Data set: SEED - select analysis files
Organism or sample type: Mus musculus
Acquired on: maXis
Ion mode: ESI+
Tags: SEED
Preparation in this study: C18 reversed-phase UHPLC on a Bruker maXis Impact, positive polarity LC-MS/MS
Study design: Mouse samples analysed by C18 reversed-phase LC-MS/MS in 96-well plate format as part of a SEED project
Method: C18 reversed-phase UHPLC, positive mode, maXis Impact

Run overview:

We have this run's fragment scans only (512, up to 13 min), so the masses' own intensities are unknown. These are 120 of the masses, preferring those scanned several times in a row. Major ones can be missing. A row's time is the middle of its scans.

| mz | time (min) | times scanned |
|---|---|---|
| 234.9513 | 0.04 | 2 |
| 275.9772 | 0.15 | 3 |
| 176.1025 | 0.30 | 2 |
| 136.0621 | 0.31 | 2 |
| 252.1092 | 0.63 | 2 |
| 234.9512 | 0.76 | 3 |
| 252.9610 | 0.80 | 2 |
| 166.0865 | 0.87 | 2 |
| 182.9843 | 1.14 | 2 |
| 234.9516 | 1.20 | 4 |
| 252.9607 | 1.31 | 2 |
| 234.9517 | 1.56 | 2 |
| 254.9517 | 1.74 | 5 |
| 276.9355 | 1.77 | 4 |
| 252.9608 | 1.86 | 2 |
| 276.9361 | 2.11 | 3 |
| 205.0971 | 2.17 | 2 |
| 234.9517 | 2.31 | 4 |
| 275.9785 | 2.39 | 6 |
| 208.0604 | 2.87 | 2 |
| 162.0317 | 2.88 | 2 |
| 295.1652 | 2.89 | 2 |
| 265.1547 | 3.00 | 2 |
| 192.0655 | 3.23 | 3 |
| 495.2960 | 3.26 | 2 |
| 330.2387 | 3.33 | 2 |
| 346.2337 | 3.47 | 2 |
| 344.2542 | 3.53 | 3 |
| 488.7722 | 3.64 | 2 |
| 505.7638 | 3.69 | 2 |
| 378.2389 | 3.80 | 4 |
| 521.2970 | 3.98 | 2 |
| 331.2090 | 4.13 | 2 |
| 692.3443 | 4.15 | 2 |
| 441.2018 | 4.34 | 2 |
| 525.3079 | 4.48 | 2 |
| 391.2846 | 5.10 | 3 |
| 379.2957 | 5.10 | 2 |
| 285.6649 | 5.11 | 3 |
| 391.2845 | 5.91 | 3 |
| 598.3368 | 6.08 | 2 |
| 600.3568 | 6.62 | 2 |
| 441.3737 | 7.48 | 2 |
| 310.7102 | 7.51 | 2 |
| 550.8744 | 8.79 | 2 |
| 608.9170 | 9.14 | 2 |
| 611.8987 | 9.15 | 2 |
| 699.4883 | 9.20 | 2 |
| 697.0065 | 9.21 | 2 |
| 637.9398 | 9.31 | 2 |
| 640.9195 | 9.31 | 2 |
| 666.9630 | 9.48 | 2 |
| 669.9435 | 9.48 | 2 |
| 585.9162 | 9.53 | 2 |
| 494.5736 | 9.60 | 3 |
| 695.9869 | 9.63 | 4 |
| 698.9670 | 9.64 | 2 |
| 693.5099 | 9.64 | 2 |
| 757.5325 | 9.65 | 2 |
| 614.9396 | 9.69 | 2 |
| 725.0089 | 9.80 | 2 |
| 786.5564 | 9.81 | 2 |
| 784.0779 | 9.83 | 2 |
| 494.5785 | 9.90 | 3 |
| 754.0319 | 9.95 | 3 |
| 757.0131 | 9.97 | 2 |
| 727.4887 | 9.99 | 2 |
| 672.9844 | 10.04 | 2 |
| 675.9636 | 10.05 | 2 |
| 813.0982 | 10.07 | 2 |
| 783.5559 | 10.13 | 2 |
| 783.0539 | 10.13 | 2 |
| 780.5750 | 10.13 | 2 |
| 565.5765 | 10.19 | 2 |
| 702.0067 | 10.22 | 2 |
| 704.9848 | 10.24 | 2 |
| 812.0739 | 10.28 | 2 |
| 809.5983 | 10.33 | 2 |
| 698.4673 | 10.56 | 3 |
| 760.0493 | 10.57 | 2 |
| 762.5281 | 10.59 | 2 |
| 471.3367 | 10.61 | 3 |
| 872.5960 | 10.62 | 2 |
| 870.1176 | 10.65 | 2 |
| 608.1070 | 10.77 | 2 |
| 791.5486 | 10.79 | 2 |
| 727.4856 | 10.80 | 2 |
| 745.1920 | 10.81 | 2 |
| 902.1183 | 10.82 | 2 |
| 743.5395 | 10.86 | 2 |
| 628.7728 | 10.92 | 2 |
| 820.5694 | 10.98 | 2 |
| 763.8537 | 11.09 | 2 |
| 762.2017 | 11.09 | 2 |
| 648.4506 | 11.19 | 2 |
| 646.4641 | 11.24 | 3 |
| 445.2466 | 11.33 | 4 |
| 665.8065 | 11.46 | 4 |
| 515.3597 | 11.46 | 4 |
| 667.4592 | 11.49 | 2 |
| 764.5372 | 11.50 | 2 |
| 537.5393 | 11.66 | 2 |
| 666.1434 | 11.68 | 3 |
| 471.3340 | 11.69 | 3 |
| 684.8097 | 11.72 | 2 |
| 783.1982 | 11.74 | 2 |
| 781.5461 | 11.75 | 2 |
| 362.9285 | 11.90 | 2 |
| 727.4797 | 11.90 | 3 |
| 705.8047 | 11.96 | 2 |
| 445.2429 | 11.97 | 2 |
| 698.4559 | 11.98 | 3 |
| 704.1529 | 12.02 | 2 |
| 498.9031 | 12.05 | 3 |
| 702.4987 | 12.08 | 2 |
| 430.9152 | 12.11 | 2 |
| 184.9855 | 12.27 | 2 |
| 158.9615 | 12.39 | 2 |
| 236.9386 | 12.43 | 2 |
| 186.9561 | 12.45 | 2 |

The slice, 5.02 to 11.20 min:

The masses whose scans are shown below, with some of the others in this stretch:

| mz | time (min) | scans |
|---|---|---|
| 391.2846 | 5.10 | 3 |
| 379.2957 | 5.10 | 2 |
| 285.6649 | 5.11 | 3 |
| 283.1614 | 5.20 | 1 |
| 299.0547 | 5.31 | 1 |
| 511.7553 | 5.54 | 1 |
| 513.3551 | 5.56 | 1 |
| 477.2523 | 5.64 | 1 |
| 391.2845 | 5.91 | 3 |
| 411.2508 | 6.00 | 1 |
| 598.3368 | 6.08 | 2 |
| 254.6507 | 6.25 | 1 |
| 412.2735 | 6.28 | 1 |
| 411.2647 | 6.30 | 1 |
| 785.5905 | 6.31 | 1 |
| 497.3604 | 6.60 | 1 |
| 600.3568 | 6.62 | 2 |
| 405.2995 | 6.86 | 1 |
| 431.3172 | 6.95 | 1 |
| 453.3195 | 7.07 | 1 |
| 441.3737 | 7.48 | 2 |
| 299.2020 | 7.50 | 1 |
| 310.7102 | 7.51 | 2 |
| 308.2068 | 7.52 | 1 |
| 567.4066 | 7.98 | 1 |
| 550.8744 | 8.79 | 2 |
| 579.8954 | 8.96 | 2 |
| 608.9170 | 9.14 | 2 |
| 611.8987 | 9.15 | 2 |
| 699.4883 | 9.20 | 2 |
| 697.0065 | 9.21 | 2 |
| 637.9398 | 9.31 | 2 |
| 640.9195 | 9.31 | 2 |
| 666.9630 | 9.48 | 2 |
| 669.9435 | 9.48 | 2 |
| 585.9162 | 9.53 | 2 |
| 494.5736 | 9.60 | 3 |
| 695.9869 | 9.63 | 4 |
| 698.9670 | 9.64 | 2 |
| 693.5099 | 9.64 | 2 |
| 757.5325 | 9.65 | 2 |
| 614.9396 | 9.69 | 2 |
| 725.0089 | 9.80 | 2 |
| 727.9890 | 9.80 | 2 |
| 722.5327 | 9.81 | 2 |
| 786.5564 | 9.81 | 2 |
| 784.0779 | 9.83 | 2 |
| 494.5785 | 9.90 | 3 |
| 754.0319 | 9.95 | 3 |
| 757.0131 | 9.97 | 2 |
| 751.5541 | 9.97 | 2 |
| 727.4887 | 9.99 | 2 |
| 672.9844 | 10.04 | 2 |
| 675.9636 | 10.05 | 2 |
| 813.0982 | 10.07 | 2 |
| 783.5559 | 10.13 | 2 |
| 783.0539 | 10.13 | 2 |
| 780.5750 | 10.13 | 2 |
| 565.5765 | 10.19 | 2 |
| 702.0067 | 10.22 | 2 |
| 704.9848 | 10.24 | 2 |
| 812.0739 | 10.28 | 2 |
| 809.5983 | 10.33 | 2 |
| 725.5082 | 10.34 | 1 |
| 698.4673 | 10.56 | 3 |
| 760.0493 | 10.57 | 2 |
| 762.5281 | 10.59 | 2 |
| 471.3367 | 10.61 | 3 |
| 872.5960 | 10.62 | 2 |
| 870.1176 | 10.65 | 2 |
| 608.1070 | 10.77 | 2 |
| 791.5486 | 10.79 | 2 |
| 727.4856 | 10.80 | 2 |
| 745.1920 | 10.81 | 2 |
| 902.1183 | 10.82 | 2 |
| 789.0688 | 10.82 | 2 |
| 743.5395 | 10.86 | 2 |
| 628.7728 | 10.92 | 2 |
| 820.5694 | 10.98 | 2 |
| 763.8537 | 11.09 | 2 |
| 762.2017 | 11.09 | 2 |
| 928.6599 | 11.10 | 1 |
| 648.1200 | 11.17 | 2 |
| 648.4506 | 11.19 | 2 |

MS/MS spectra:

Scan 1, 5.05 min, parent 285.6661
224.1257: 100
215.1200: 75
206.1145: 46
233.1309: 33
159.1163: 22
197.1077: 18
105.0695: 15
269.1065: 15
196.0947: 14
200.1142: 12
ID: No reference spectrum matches. No formula scored well.

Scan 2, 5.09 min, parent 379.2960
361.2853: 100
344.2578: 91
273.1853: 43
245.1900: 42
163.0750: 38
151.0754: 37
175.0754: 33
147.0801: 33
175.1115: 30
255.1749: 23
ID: Ion C22H39N2O3+, likely [M+H]+ of C22H38N2O3; structure open.
Assigned peaks:
  147.0801 C10H11O+
  151.0754 C9H11O2+
  163.0750 C10H11O2+
  175.0754 C11H11O2+
  175.1115 C12H15O+
  245.1900 C17H25O+
  344.2578 C22H34NO2+ (H2O + NH3 lost)
  361.2853 C22H37N2O2+ (H2O lost)

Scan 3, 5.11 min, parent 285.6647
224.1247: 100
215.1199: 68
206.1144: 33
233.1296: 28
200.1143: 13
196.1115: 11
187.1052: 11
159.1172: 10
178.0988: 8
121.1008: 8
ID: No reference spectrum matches. No formula scored well.

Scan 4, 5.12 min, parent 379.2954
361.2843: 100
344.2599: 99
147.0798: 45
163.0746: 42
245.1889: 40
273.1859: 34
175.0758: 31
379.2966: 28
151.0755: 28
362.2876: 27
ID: Ion C22H39N2O3+, likely [M+H]+ of C22H38N2O3; structure open.
Assigned peaks:
  147.0798 C10H11O+
  151.0755 C9H11O2+
  163.0746 C10H11O2+
  175.0758 C11H11O2+
  245.1889 C17H25O+
  361.2843 C22H37N2O2+ (H2O lost)
  379.2966 C22H39N2O3+ precursor

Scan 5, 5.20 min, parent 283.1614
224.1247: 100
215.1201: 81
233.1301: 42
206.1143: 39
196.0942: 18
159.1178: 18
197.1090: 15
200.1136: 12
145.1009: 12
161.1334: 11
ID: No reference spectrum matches. No formula scored well.

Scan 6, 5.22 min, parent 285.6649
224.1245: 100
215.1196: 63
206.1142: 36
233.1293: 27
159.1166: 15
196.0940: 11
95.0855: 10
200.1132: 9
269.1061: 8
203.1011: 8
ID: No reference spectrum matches. No formula scored well.

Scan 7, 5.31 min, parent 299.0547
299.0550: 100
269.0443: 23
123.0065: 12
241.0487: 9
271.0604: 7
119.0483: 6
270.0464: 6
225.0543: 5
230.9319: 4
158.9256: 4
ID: Ion formula C16H11O6+; adduct and structure open. This scan alone may not settle the call.

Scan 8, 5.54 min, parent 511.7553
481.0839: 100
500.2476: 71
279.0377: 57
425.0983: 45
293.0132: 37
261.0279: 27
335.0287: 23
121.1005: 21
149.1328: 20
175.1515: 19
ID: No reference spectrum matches. No formula scored well. By mass alone: 149.1328 C11H17+.

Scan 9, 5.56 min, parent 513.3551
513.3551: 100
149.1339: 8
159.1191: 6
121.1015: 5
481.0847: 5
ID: Best ion formula, uncertain: C30H50NaO5+.

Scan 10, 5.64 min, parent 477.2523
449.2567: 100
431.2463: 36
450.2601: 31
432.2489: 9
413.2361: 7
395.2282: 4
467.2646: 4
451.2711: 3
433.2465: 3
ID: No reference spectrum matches. No formula scored well. Mass differences fit CO to 449.2567, CH2O2 to 431.2463.

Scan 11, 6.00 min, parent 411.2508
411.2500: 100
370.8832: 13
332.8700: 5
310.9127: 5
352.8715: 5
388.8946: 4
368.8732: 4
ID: Ion formula C24H36NaO4+; adduct and structure open. This scan alone may not settle the call.

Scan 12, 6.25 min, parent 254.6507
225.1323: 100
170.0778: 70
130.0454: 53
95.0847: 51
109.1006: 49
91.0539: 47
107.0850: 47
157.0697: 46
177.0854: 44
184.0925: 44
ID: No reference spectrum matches. No formula scored well.

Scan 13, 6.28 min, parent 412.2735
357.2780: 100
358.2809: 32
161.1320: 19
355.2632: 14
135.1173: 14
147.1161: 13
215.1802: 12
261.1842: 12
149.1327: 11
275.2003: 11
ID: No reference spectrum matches. No formula scored well. By mass alone: 161.1320 C12H17+, 149.1327 C11H17+, 135.1173 C10H15+.

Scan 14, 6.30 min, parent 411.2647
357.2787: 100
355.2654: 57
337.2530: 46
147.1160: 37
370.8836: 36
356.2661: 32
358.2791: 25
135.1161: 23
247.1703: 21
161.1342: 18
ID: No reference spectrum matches. No formula scored well.

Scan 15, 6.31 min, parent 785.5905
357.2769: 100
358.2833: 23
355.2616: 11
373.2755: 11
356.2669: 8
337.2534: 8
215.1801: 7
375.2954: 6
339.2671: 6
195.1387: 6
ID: Ion formula C48H81O8+; adduct and structure open.

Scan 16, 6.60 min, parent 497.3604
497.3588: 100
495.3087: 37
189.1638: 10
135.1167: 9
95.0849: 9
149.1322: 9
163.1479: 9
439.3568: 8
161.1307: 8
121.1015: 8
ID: Best ion formula, uncertain: C30H50NaO4+.
Assigned peaks:
  95.0849 C7H11+
  121.1015 C9H13+
  135.1167 C10H15+
  149.1322 C11H17+
  163.1479 C12H19+
  189.1638 C14H21+
  439.3568 C30H47O2+
  497.3588 C30H50NaO4+ precursor

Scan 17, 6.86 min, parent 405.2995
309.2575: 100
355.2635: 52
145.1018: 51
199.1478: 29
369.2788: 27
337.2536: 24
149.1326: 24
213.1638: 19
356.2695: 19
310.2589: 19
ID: Tentatively methyl (3alpha)-3-hydroxy-12-oxocholan-24-oate, COC(=O)CCC(C)C1CCC2C3CCC4CC(O)CCC4(C)C3CC(=O)C12C (C25H40O4, [M+H]+).
Assigned peaks:
  145.1018 C11H13+
  149.1326 C11H17+
  199.1478 C15H19+
  213.1638 C16H21+
  309.2575 C23H33+
  337.2536 C24H33O+
  355.2635 C24H35O2+
  369.2788 C25H37O2+ (2 H2O lost)
Structure candidates for C25H40O4 [M+H]+, most likely first:
  methyl (3alpha)-3-hydroxy-12-oxocholan-24-oate, COC(=O)CCC(C)C1CCC2C3CCC4CC(O)CCC4(C)C3CC(=O)C12C (0.52)
  COC1CCC2(C)C(CCC3C2CC(=O)C2(C)C(C(C)CCC(=O)O)CCC32)C1 (0.09)
  COC(=O)CCC(C)C1CCC2C3CCC4CCCCC4(C)C3C(O)C(=O)C12C (0.08)
  COC(=O)CCC(C)C1CCC2C3C(=O)CC4CC(O)CCC4(C)C3CCC12C (0.04)
  not listed (0.27)

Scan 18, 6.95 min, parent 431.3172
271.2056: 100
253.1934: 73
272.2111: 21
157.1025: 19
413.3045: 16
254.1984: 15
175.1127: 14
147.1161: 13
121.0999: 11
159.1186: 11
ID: Ion formula C27H43O4+; adduct and structure open. This scan alone may not settle the call.

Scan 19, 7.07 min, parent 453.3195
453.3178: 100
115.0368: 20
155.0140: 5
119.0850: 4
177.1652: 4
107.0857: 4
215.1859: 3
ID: Ion formula C24H46NaO6+; adduct and structure open. This scan alone may not settle the call.
Assigned peaks:
  107.0857 C8H11+
  115.0368 C3H8NaO3+
  119.0850 C9H11+
  453.3178 C24H46NaO6+ precursor
Structure candidates for C24H46O6 [M+Na]+, most likely first:
  Sorbitan stearate, CCCCCCCCCCCCCCCCCC(=O)OCC(O)C1OCC(O)C1O (0.26)
  Diglyceryl monooleate, CCCCCCCCC=CCCCCCCCC(=O)OCC(O)COCC(O)CO (0.03)
  not listed (0.71)

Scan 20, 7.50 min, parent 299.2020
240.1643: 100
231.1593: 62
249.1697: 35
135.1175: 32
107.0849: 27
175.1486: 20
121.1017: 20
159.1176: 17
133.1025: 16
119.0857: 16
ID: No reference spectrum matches. No formula scored well. By mass alone: 121.1017 C9H13+, 119.0857 C9H11+, 107.0849 C8H11+.

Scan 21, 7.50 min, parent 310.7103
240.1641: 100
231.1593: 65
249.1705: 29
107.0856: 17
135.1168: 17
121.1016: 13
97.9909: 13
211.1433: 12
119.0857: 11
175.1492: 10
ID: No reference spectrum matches. No formula scored well. By mass alone: 107.0856 C8H11+.

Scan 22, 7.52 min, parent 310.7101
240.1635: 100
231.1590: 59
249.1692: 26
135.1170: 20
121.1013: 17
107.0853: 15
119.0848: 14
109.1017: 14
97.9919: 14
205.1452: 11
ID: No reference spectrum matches. No formula scored well. By mass alone: 109.1017 C8H13+, 107.0853 C8H11+.

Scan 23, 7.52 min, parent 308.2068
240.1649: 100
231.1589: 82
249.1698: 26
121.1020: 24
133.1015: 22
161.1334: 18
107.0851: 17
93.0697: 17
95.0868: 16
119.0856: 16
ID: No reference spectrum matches. No formula scored well. By mass alone: 107.0851 C8H11+, 93.0697 C7H9+.

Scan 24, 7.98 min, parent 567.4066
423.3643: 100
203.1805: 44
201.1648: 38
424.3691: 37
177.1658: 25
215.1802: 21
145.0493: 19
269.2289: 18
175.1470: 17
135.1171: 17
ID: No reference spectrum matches. No formula scored well. By mass alone: 135.1171 C10H15+.

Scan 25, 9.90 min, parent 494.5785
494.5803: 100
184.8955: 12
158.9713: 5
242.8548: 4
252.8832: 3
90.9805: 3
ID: Reads as inorganic or metal-containing ion.

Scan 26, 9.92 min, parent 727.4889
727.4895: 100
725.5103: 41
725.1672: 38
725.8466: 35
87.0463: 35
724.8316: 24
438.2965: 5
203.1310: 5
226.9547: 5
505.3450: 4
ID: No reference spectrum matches. No formula scored well.

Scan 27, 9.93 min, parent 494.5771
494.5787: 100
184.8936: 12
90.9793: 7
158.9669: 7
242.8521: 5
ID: Reads as inorganic or metal-containing ion.

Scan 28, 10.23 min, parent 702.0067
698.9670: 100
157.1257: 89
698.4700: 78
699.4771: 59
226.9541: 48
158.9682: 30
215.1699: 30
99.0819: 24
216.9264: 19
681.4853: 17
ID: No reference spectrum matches. No formula scored well.

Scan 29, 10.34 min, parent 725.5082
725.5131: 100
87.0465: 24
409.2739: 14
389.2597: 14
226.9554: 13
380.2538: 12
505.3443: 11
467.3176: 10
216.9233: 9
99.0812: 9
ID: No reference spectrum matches. No formula scored well.

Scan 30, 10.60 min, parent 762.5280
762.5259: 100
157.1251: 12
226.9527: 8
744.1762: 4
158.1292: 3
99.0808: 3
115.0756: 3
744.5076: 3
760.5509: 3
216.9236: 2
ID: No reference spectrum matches. No formula scored well. By mass alone: 115.0756 C6H11O2+, 99.0808 C6H11O+.

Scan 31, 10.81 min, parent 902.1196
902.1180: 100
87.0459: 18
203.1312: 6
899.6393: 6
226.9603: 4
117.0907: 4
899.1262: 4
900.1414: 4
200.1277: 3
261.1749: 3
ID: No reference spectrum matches. No formula scored well. By mass alone: 117.0907 C6H13O2+.

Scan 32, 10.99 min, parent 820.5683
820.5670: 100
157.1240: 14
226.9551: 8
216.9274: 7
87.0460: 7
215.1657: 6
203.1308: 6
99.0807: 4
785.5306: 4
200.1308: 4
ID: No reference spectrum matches. No formula scored well. Mass differences fit H2O + NH3 to 785.5306. By mass alone: 99.0807 C6H11O+.

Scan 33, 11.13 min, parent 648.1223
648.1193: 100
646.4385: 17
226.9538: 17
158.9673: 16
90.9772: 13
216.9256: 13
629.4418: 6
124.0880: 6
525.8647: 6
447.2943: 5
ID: Reads as inorganic or metal-containing ion.

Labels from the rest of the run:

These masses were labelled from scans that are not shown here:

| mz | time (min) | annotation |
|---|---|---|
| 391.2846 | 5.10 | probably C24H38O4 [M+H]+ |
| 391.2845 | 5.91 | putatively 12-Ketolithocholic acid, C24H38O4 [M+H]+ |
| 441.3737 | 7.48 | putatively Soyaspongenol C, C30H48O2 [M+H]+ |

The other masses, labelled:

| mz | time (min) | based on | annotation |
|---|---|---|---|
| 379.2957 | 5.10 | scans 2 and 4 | probably C22H38N2O3 [M+H]+ |
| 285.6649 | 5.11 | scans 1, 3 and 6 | unassigned |
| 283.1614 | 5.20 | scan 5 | unassigned |
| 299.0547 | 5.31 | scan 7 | probably C16H11O6+ |
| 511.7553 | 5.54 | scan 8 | unassigned |
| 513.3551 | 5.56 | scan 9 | tentatively C30H50NaO5+ |
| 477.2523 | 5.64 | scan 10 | unassigned |
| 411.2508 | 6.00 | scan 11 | probably C24H36NaO4+ |
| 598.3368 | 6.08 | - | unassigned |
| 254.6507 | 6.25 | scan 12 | unassigned |
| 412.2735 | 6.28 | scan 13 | unassigned |
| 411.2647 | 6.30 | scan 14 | unassigned |
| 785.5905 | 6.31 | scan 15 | probably C48H81O8+ |
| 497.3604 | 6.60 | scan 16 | tentatively C30H50NaO4+ |
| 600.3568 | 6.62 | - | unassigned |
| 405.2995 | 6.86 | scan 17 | tentatively methyl (3alpha)-3-hydroxy-12-oxocholan-24-oate, C25H40O4 [M+H]+ |
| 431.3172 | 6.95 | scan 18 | probably C27H43O4+ |
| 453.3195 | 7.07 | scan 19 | probably C24H46NaO6+ |
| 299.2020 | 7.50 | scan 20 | unassigned |
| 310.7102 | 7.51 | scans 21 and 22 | unassigned |
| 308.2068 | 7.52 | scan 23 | unassigned |
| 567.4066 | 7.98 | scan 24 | unassigned |
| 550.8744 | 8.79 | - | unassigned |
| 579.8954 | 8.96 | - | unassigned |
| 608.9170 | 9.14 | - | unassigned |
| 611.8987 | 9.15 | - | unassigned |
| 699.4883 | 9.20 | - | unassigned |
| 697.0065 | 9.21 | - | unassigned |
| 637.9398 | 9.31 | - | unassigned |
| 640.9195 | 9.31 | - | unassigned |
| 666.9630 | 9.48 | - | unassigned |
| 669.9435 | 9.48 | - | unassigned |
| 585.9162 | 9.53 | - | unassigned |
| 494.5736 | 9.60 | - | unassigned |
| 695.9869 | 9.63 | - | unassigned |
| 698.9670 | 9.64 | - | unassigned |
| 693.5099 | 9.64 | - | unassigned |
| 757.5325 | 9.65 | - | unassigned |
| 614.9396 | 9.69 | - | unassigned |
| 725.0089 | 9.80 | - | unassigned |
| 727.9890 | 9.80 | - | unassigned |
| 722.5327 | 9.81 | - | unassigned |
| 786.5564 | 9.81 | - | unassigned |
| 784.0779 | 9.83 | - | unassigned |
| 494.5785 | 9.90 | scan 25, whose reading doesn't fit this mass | unassigned |
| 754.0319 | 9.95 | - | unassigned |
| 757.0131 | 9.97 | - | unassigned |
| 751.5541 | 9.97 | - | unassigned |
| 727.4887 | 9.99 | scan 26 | unassigned |
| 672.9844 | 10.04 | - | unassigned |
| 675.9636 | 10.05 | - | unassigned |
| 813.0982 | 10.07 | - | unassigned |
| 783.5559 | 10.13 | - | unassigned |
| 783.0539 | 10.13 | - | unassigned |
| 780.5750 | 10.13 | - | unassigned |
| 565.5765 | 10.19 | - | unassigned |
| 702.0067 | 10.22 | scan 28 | unassigned |
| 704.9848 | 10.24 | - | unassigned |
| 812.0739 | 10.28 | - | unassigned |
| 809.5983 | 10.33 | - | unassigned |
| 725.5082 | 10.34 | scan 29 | unassigned |
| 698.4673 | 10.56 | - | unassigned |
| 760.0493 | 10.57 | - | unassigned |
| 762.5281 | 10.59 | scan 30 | unassigned |
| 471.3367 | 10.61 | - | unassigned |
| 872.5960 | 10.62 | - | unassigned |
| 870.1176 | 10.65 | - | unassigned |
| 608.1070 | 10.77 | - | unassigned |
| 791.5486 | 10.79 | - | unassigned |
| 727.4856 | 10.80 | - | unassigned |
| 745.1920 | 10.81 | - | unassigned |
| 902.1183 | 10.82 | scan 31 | unassigned |
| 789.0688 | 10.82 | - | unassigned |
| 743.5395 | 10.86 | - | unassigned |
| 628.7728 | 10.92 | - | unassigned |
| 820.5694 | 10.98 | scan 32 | unassigned |
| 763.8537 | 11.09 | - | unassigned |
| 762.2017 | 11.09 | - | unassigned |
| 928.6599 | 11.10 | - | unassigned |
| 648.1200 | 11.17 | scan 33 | probably an inorganic or metal-containing ion |
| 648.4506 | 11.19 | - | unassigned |